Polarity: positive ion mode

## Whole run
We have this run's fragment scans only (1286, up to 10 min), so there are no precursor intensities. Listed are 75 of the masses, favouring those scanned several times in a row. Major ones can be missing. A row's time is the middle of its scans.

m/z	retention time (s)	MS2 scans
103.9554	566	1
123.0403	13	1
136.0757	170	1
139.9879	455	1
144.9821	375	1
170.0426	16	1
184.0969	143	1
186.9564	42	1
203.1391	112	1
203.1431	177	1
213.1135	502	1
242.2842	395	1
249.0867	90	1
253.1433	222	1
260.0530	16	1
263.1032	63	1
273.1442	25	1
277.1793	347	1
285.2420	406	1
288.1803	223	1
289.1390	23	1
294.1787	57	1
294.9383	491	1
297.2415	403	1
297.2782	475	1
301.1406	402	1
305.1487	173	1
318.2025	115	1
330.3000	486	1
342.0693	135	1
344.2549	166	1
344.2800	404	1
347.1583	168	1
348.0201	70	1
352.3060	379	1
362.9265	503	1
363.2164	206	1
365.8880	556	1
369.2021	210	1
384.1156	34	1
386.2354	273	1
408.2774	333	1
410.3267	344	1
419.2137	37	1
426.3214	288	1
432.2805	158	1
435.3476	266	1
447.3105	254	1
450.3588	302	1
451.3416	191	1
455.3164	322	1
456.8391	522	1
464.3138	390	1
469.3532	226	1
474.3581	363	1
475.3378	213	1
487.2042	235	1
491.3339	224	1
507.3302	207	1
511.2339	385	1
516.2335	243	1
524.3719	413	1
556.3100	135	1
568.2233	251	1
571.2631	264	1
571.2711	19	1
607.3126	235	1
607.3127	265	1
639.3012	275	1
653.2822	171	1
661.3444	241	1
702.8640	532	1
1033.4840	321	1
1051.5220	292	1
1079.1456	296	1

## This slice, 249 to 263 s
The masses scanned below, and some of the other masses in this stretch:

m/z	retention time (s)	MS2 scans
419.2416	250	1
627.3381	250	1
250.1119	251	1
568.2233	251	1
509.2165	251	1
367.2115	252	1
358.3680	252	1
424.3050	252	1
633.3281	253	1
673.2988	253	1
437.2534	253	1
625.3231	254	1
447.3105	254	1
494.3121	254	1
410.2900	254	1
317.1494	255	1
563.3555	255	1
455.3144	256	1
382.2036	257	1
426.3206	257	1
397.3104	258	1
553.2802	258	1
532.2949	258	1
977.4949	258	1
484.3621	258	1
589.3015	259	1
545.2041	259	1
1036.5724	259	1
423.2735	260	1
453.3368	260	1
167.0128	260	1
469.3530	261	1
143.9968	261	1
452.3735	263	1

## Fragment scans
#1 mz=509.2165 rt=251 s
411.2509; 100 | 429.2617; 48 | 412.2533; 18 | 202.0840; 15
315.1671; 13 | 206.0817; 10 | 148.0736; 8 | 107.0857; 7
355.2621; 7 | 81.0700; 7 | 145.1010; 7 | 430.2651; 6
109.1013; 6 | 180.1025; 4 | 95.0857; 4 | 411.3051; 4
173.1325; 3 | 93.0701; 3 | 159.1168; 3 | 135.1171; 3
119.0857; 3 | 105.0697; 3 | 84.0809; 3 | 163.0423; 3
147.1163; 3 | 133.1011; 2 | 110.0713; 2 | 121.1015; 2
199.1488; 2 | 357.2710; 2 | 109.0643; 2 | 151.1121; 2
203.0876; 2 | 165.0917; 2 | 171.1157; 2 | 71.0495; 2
C24H38NaO8S+; most likely C24H38O8S as [M+Na]+. No structure assigned. Estimated probability 0.91. Class: Steroids and steroid derivatives.
Candidates for C24H38O8S [M+Na]+, with the chance of each: CC(CCC(=O)O)C1CCC2C3C(O)CC4CC(OS(=O)(=O)O)CCC4(C)C3CC(=O)C12C (in silico): 13%; CC(CCC(=O)O)C1CCC2C3C(OS(=O)(=O)O)CC4CC(=O)CCC4(C)C3CC(O)C12C: 13%; CC(CCC(=O)O)C1CCC2C3C(=O)CC4CC(O)CCC4(C)C3CC(OS(=O)(=O)O)C12C (in silico): 3%; none of these: 71%
Peaks: 429.2617 = C24H38NaO5+ (loss of SO3); 411.2509 = C24H36NaO4+ (loss of H2O4S); 355.2621 = C22H36NaO2+ (loss of C2H2O6S); 145.1010 = C11H13+; 109.1013 = C8H13+; 107.0857 = C8H11+; 81.0700 = C6H9+

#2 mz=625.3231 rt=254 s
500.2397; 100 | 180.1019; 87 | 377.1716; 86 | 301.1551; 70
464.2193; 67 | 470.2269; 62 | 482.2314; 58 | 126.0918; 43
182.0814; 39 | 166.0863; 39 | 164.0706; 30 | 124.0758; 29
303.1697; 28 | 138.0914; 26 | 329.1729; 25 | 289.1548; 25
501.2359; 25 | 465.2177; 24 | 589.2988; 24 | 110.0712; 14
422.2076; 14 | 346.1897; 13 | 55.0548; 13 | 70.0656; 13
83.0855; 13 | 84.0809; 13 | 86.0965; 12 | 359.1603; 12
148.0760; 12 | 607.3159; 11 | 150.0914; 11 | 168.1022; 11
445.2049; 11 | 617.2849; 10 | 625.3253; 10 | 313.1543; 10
C33H45N4O8+; most likely C33H44N4O8 as [M+H]+. No structure assigned. Estimated probability 0.94.
Peaks: 625.3253 = C33H45N4O8+ (precursor); 607.3159 = C33H43N4O7+ (loss of H2O); 500.2397 = C26H34N3O7+ (loss of C7H11NO); 470.2269 = C25H32N3O6+ (loss of C8H13NO2); 465.2177 = C30H29N2O3+; 464.2193 = C26H30N3O5+ (loss of C7H15NO3); 445.2049 = C31H27NO2+•; 422.2076 = C24H28N3O4+; 377.1716 = C19H25N2O6+; 359.1603 = C19H23N2O5+; 313.1543 = C18H21N2O3+; 303.1697 = C17H23N2O3+; 301.1551 = C17H21N2O3+; 289.1548 = C16H21N2O3+; 182.0814 = C9H12NO3+; 180.1019 = C10H14NO2+; 168.1022 = C9H14NO2+; 166.0863 = C9H12NO2+; 164.0706 = C9H10NO2+; 150.0914 = C9H12NO+; 148.0760 = C9H10NO+; 138.0914 = C8H12NO+; 126.0918 = C7H12NO+; 124.0758 = C7H10NO+; 110.0712 = C5H8N3+; 86.0965 = C5H12N+; 84.0809 = C5H10N+; 83.0855 = C6H11+; 70.0656 = C4H8N+; 55.0548 = C4H7+

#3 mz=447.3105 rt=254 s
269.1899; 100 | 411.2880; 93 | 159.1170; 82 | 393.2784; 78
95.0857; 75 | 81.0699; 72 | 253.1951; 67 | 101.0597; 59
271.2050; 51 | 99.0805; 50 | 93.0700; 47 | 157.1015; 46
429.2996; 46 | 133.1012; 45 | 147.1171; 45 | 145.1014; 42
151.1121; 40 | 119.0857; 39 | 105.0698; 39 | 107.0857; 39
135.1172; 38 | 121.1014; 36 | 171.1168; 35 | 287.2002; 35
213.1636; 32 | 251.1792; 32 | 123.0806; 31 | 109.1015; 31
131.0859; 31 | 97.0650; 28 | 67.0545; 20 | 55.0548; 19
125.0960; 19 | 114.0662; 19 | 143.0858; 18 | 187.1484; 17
Ion formula C27H43O5+; adduct and structure open. Estimated probability 1.00.
Peaks: 429.2996 = C27H41O4+ (loss of H2O); 411.2880 = C27H39O3+ (loss of 2 H2O); 393.2784 = C27H37O2+ (loss of 3 H2O); 287.2002 = C19H27O2+ (loss of C8H16O3); 271.2050 = C19H27O+ (loss of C8H16O4); 269.1899 = C19H25O+ (loss of C8H18O4); 253.1951 = C19H25+ (loss of C8H18O5); 213.1636 = C16H21+; 187.1484 = C14H19+; 171.1168 = C13H15+; 159.1170 = C12H15+; 157.1015 = C12H13+; 151.1121 = C10H15O+; 147.1171 = C11H15+; 145.1014 = C11H13+; 143.0858 = C11H11+; 135.1172 = C10H15+; 133.1012 = C10H13+; 131.0859 = C10H11+; 125.0960 = C8H13O+; 123.0806 = C8H11O+; 121.1014 = C9H13+; 119.0857 = C9H11+; 109.1015 = C8H13+; 107.0857 = C8H11+; 105.0698 = C8H9+; 101.0597 = C5H9O2+; 99.0805 = C6H11O+; 97.0650 = C6H9O+; 95.0857 = C7H11+; 93.0700 = C7H9+; 81.0699 = C6H9+; 67.0545 = C5H7+; 55.0548 = C4H7+

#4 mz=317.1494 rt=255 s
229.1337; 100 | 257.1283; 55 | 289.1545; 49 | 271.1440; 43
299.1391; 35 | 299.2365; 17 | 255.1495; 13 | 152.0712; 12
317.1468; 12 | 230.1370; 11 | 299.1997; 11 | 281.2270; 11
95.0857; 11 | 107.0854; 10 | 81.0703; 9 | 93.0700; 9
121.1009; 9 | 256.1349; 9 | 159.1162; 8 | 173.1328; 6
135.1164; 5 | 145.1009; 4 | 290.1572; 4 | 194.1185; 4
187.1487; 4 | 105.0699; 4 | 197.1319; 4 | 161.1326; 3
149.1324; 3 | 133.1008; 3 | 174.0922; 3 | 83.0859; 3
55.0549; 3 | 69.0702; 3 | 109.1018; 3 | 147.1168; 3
C17H21N2O4+; most likely C17H20N2O4 as [M+H]+. No structure assigned. Estimated probability 0.81.
Candidates for C17H20N2O4 [M+H]+, with the chance of each: CCC1=C(C)C(=O)NC1=Cc1[nH]c(C=O)c(CCC(=O)O)c1C (in silico): 11%; CCC1=C(C)C(=Cc2[nH]c(C=O)c(CCC(=O)O)c2C)NC1=O (in silico): 5%; none of these: 84%
Peaks: 317.1468 = C17H21N2O4+ (precursor); 299.1391 = C17H19N2O3+ (loss of H2O); 289.1545 = C16H21N2O3+ (loss of CO); 271.1440 = C16H19N2O2+ (loss of CH2O2); 257.1283 = C15H17N2O2+ (loss of C2H4O2); 256.1349 = C16H18NO2+ (loss of CH3NO2); 255.1495 = C16H19N2O+ (loss of CH2O3); 229.1337 = C14H17N2O+ (loss of C3H4O3); 173.1328 = C13H17+ (loss of C4H4N2O4); 159.1162 = C12H15+ (loss of C5H6N2O4); 152.0712 = C8H10NO2+ (loss of C9H11NO2); 145.1009 = C11H13+ (loss of C6H8N2O4); 135.1164 = C10H15+ (loss of C7H6N2O4); 121.1009 = C9H13+ (loss of C8H8N2O4); 107.0854 = C8H11+; 95.0857 = C7H11+; 93.0700 = C7H9+; 81.0703 = C6H9+

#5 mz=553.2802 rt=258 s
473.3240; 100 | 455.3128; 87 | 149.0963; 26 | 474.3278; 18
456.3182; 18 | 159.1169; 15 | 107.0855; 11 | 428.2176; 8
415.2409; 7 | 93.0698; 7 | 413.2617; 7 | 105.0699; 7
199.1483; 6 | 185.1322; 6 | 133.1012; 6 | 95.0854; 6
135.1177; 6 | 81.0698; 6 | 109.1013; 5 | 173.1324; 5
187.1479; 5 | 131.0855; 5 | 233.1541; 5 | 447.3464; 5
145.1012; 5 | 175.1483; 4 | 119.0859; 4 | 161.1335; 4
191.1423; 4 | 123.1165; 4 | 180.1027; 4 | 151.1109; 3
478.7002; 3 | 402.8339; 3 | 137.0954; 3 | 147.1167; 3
C27H46NaO8S+; most likely C27H46O8S as [M+Na]+. No structure assigned. Estimated probability 0.93.
Peaks: 473.3240 = C27H46NaO5+ (loss of SO3); 455.3128 = C27H44NaO4+ (loss of H2O4S); 233.1541 = C15H21O2+; 199.1483 = C15H19+; 187.1479 = C14H19+; 185.1322 = C14H17+; 175.1483 = C13H19+; 173.1324 = C13H17+; 161.1335 = C12H17+; 159.1169 = C12H15+; 149.0963 = C10H13O+; 145.1012 = C11H13+; 135.1177 = C10H15+; 133.1012 = C10H13+; 131.0855 = C10H11+; 119.0859 = C9H11+; 109.1013 = C8H13+; 107.0855 = C8H11+; 105.0699 = C8H9+; 95.0854 = C7H11+; 93.0698 = C7H9+; 81.0698 = C6H9+

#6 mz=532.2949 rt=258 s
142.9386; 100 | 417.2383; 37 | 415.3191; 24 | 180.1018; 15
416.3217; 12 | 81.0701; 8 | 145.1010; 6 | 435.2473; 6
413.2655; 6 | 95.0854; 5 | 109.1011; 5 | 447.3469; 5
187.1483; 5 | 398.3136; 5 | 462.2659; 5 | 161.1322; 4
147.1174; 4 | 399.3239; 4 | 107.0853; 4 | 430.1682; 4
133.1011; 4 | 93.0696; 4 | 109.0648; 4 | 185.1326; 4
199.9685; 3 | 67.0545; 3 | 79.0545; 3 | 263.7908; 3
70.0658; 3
Small ions: 145.1010 C11H13+, 109.1011 C8H13+, 95.0854 C7H11+, 81.0701 C6H9+.

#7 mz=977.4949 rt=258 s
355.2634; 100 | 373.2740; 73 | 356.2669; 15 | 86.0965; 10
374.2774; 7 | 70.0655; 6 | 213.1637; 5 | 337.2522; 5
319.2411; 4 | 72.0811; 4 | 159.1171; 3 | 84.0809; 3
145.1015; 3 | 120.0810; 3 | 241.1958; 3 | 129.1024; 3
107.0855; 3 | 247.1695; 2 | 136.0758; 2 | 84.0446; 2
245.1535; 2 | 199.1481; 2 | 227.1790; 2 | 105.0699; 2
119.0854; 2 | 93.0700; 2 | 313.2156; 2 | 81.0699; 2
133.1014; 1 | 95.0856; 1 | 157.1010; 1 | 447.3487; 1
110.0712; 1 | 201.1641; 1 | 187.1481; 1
Small ions: 86.0965 C5H12N+, 70.0655 C4H8N+.

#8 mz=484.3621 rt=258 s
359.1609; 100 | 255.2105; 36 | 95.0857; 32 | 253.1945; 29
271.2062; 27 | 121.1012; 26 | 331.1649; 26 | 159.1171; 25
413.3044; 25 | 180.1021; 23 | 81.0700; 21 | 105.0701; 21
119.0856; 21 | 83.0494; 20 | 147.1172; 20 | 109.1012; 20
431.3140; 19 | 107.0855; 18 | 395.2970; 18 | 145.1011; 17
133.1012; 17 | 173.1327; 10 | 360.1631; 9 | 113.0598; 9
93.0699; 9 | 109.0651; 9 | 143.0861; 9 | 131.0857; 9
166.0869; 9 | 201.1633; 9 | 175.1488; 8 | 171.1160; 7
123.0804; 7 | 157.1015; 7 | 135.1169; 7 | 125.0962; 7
Best ion formula, uncertain: C27H50NO6+. Another ion of the same compound would help confirm this. Estimated probability 0.60.
Peaks: 431.3140 = C27H43O4+ (loss of 2 H2O + NH3); 413.3044 = C27H41O3+; 395.2970 = C27H39O2+; 255.2105 = C19H27+; 253.1945 = C19H25+; 201.1633 = C15H21+; 180.1021 = C10H14NO2+; 175.1488 = C13H19+; 173.1327 = C13H17+; 171.1160 = C13H15+; 166.0869 = C9H12NO2+; 159.1171 = C12H15+; 157.1015 = C12H13+; 147.1172 = C11H15+; 145.1011 = C11H13+; 143.0861 = C11H11+; 135.1169 = C10H15+; 133.1012 = C10H13+; 131.0857 = C10H11+; 125.0962 = C8H13O+; 123.0804 = C8H11O+; 121.1012 = C9H13+; 119.0856 = C9H11+; 113.0598 = C6H9O2+; 109.1012 = C8H13+; 109.0651 = C7H9O+; 107.0855 = C8H11+; 105.0701 = C8H9+; 95.0857 = C7H11+; 93.0699 = C7H9+; 83.0494 = C5H7O+; 81.0700 = C6H9+

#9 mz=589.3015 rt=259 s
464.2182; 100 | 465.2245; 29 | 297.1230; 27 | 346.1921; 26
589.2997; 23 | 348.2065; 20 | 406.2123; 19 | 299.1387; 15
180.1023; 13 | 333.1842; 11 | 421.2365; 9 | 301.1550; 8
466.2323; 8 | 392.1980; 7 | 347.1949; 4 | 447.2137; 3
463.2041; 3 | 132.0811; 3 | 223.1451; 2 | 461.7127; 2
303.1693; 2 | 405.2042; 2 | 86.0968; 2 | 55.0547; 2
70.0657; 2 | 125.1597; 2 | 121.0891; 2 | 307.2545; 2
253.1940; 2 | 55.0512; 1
C33H41N4O6+; most likely C33H40N4O6 as [M+H]+. No structure assigned. Estimated probability 0.82.
Candidates for C33H40N4O6 [M+H]+, with the chance of each: CC=C1C(=CC2=NC(=Cc3[nH]c(CC4NC(=O)C(CC)=C4C)c(C)c3CCC(=O)O)C(CCC(=O)O)=C2C)NC(=O)C1C (in silico): 10%; none of these: 90%
Peaks: 589.2997 = C33H41N4O6+ (precursor); 466.2323 = C26H32N3O5+ (loss of C7H9NO); 465.2245 = C26H31N3O5+•; 464.2182 = C26H30N3O5+ (loss of C7H11NO); 406.2123 = C24H28N3O3+ (loss of C9H13NO3); 392.1980 = C23H26N3O3+ (loss of C10H15NO3); 348.2065 = C22H26N3O+; 346.1921 = C22H24N3O+; 333.1842 = C23H25O2+; 301.1550 = C17H21N2O3+; 299.1387 = C17H19N2O3+; 297.1230 = C17H17N2O3+; 180.1023 = C10H14NO2+

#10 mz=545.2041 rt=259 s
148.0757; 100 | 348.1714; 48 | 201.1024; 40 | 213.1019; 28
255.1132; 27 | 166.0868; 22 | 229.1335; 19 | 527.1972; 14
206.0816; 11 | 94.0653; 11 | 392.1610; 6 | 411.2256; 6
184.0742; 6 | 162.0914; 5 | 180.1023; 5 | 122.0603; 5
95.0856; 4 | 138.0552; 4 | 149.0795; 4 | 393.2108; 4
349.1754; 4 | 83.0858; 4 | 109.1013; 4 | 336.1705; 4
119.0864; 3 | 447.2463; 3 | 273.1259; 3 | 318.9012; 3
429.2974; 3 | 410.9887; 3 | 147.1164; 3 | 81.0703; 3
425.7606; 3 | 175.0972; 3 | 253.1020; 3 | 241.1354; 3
Small ions: 94.0653 C6H8N+. Tentative formulas, best first: C34H29N2O5+, score 0.14.

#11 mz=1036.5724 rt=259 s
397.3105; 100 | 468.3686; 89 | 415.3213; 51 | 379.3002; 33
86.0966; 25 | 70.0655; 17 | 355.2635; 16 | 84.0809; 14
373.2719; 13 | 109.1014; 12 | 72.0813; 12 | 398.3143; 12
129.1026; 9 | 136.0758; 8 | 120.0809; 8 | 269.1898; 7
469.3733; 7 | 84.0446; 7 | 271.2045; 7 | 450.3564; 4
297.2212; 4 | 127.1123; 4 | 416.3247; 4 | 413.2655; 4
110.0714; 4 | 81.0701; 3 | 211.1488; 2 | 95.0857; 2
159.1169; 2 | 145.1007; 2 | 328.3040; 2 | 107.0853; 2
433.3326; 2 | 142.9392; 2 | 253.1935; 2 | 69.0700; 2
Small ions: 129.1026 C6H13N2O+, 120.0809 C8H10N+, 109.1014 C8H13+, 86.0966 C5H12N+, 84.0809 C5H10N+, 84.0446 C4H6NO+, 72.0813 C4H10N+, 70.0655 C4H8N+.

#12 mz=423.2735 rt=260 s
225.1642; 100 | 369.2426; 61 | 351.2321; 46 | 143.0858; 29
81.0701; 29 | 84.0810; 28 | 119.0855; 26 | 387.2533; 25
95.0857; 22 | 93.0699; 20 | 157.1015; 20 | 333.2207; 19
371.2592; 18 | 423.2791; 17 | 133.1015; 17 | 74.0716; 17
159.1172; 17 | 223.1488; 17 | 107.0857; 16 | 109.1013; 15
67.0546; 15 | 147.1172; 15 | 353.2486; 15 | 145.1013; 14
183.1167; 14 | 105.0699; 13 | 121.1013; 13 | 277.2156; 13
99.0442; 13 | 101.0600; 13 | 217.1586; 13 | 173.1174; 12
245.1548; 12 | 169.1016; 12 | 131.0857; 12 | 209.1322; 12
Losses from the precursor: 2 H2O to 387.2533, 3 H2O to 369.2426, C6H10O4 to 277.2156. Small ions: 169.1016 C13H13+, 159.1172 C12H15+, 157.1015 C12H13+, 147.1172 C11H15+, 145.1013 C11H13+, 143.0858 C11H11+, 133.1015 C10H13+, 131.0857 C10H11+, 121.1013 C9H13+, 119.0855 C9H11+, 109.1013 C8H13+, 107.0857 C8H11+, 105.0699 C8H9+, 95.0857 C7H11+, 93.0699 C7H9+, 84.0810 C5H10N+, 81.0701 C6H9+, 74.0716 C2H8N3+, 67.0546 C5H7+.

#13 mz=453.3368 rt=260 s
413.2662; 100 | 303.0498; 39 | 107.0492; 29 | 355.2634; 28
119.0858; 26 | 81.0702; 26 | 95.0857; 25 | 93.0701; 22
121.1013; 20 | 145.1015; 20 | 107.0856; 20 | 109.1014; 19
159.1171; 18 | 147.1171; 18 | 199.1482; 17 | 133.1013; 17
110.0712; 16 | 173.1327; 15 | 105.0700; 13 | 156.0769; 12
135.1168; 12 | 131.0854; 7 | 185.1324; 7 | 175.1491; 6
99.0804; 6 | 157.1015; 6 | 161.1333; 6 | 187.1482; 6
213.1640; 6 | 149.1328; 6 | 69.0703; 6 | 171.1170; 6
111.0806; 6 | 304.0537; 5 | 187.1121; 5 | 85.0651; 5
Ion formula C30H45O3+; adduct and structure open. Estimated probability 0.96.
Peaks: 355.2634 = C24H35O2+ (loss of C6H10O); 213.1640 = C16H21+; 199.1482 = C15H19+; 187.1482 = C14H19+; 187.1121 = C13H15O+; 185.1324 = C14H17+; 175.1491 = C13H19+; 173.1327 = C13H17+; 171.1170 = C13H15+; 161.1333 = C12H17+; 159.1171 = C12H15+; 157.1015 = C12H13+; 149.1328 = C11H17+; 147.1171 = C11H15+; 145.1015 = C11H13+; 135.1168 = C10H15+; 133.1013 = C10H13+; 131.0854 = C10H11+; 121.1013 = C9H13+; 119.0858 = C9H11+; 111.0806 = C7H11O+; 109.1014 = C8H13+; 107.0856 = C8H11+; 107.0492 = C7H7O+; 105.0700 = C8H9+; 99.0804 = C6H11O+; 95.0857 = C7H11+; 93.0701 = C7H9+; 85.0651 = C5H9O+; 81.0702 = C6H9+; 69.0703 = C5H9+

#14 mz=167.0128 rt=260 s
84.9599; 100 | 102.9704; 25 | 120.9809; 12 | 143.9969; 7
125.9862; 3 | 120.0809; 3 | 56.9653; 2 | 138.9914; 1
Likely inorganic or metal-containing ion. Estimated probability 0.80.

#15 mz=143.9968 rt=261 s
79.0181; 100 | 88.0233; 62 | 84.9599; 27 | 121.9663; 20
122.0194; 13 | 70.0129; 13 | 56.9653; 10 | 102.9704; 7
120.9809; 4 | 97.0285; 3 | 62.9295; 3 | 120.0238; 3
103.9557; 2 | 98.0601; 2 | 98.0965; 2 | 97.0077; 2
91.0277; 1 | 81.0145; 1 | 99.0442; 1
Likely inorganic or metal-containing ion. This scan alone may not settle the call. Estimated probability 0.78.

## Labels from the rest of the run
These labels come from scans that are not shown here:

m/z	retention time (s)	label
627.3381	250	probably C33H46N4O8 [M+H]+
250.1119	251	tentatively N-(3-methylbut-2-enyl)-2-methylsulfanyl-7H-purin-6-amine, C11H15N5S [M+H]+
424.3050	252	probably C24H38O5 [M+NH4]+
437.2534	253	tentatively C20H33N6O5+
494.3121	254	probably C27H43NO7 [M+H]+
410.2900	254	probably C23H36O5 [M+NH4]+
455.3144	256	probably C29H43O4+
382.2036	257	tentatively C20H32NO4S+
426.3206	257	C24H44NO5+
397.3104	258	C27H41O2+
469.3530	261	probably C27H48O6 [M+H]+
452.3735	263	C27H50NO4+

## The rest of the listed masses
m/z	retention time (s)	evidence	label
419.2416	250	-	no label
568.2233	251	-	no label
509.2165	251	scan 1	probably C24H38O8S [M+Na]+
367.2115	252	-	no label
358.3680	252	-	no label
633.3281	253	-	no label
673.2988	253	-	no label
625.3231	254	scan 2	probably C33H44N4O8 [M+H]+
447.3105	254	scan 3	C27H43O5+
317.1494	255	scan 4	probably C17H20N2O4 [M+H]+
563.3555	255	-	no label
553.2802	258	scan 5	probably C27H46O8S [M+Na]+
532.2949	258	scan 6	no label
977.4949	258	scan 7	no label
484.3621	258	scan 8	tentatively C27H50NO6+
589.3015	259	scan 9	probably C33H40N4O6 [M+H]+
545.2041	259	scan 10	no label
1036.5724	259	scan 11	no label
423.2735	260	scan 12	no label
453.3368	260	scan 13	C30H45O3+
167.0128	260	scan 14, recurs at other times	probably an inorganic or metal-containing ion (perhaps background, or a peak's tail)
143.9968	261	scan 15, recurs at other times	probably an inorganic or metal-containing ion (perhaps background, or a peak's tail)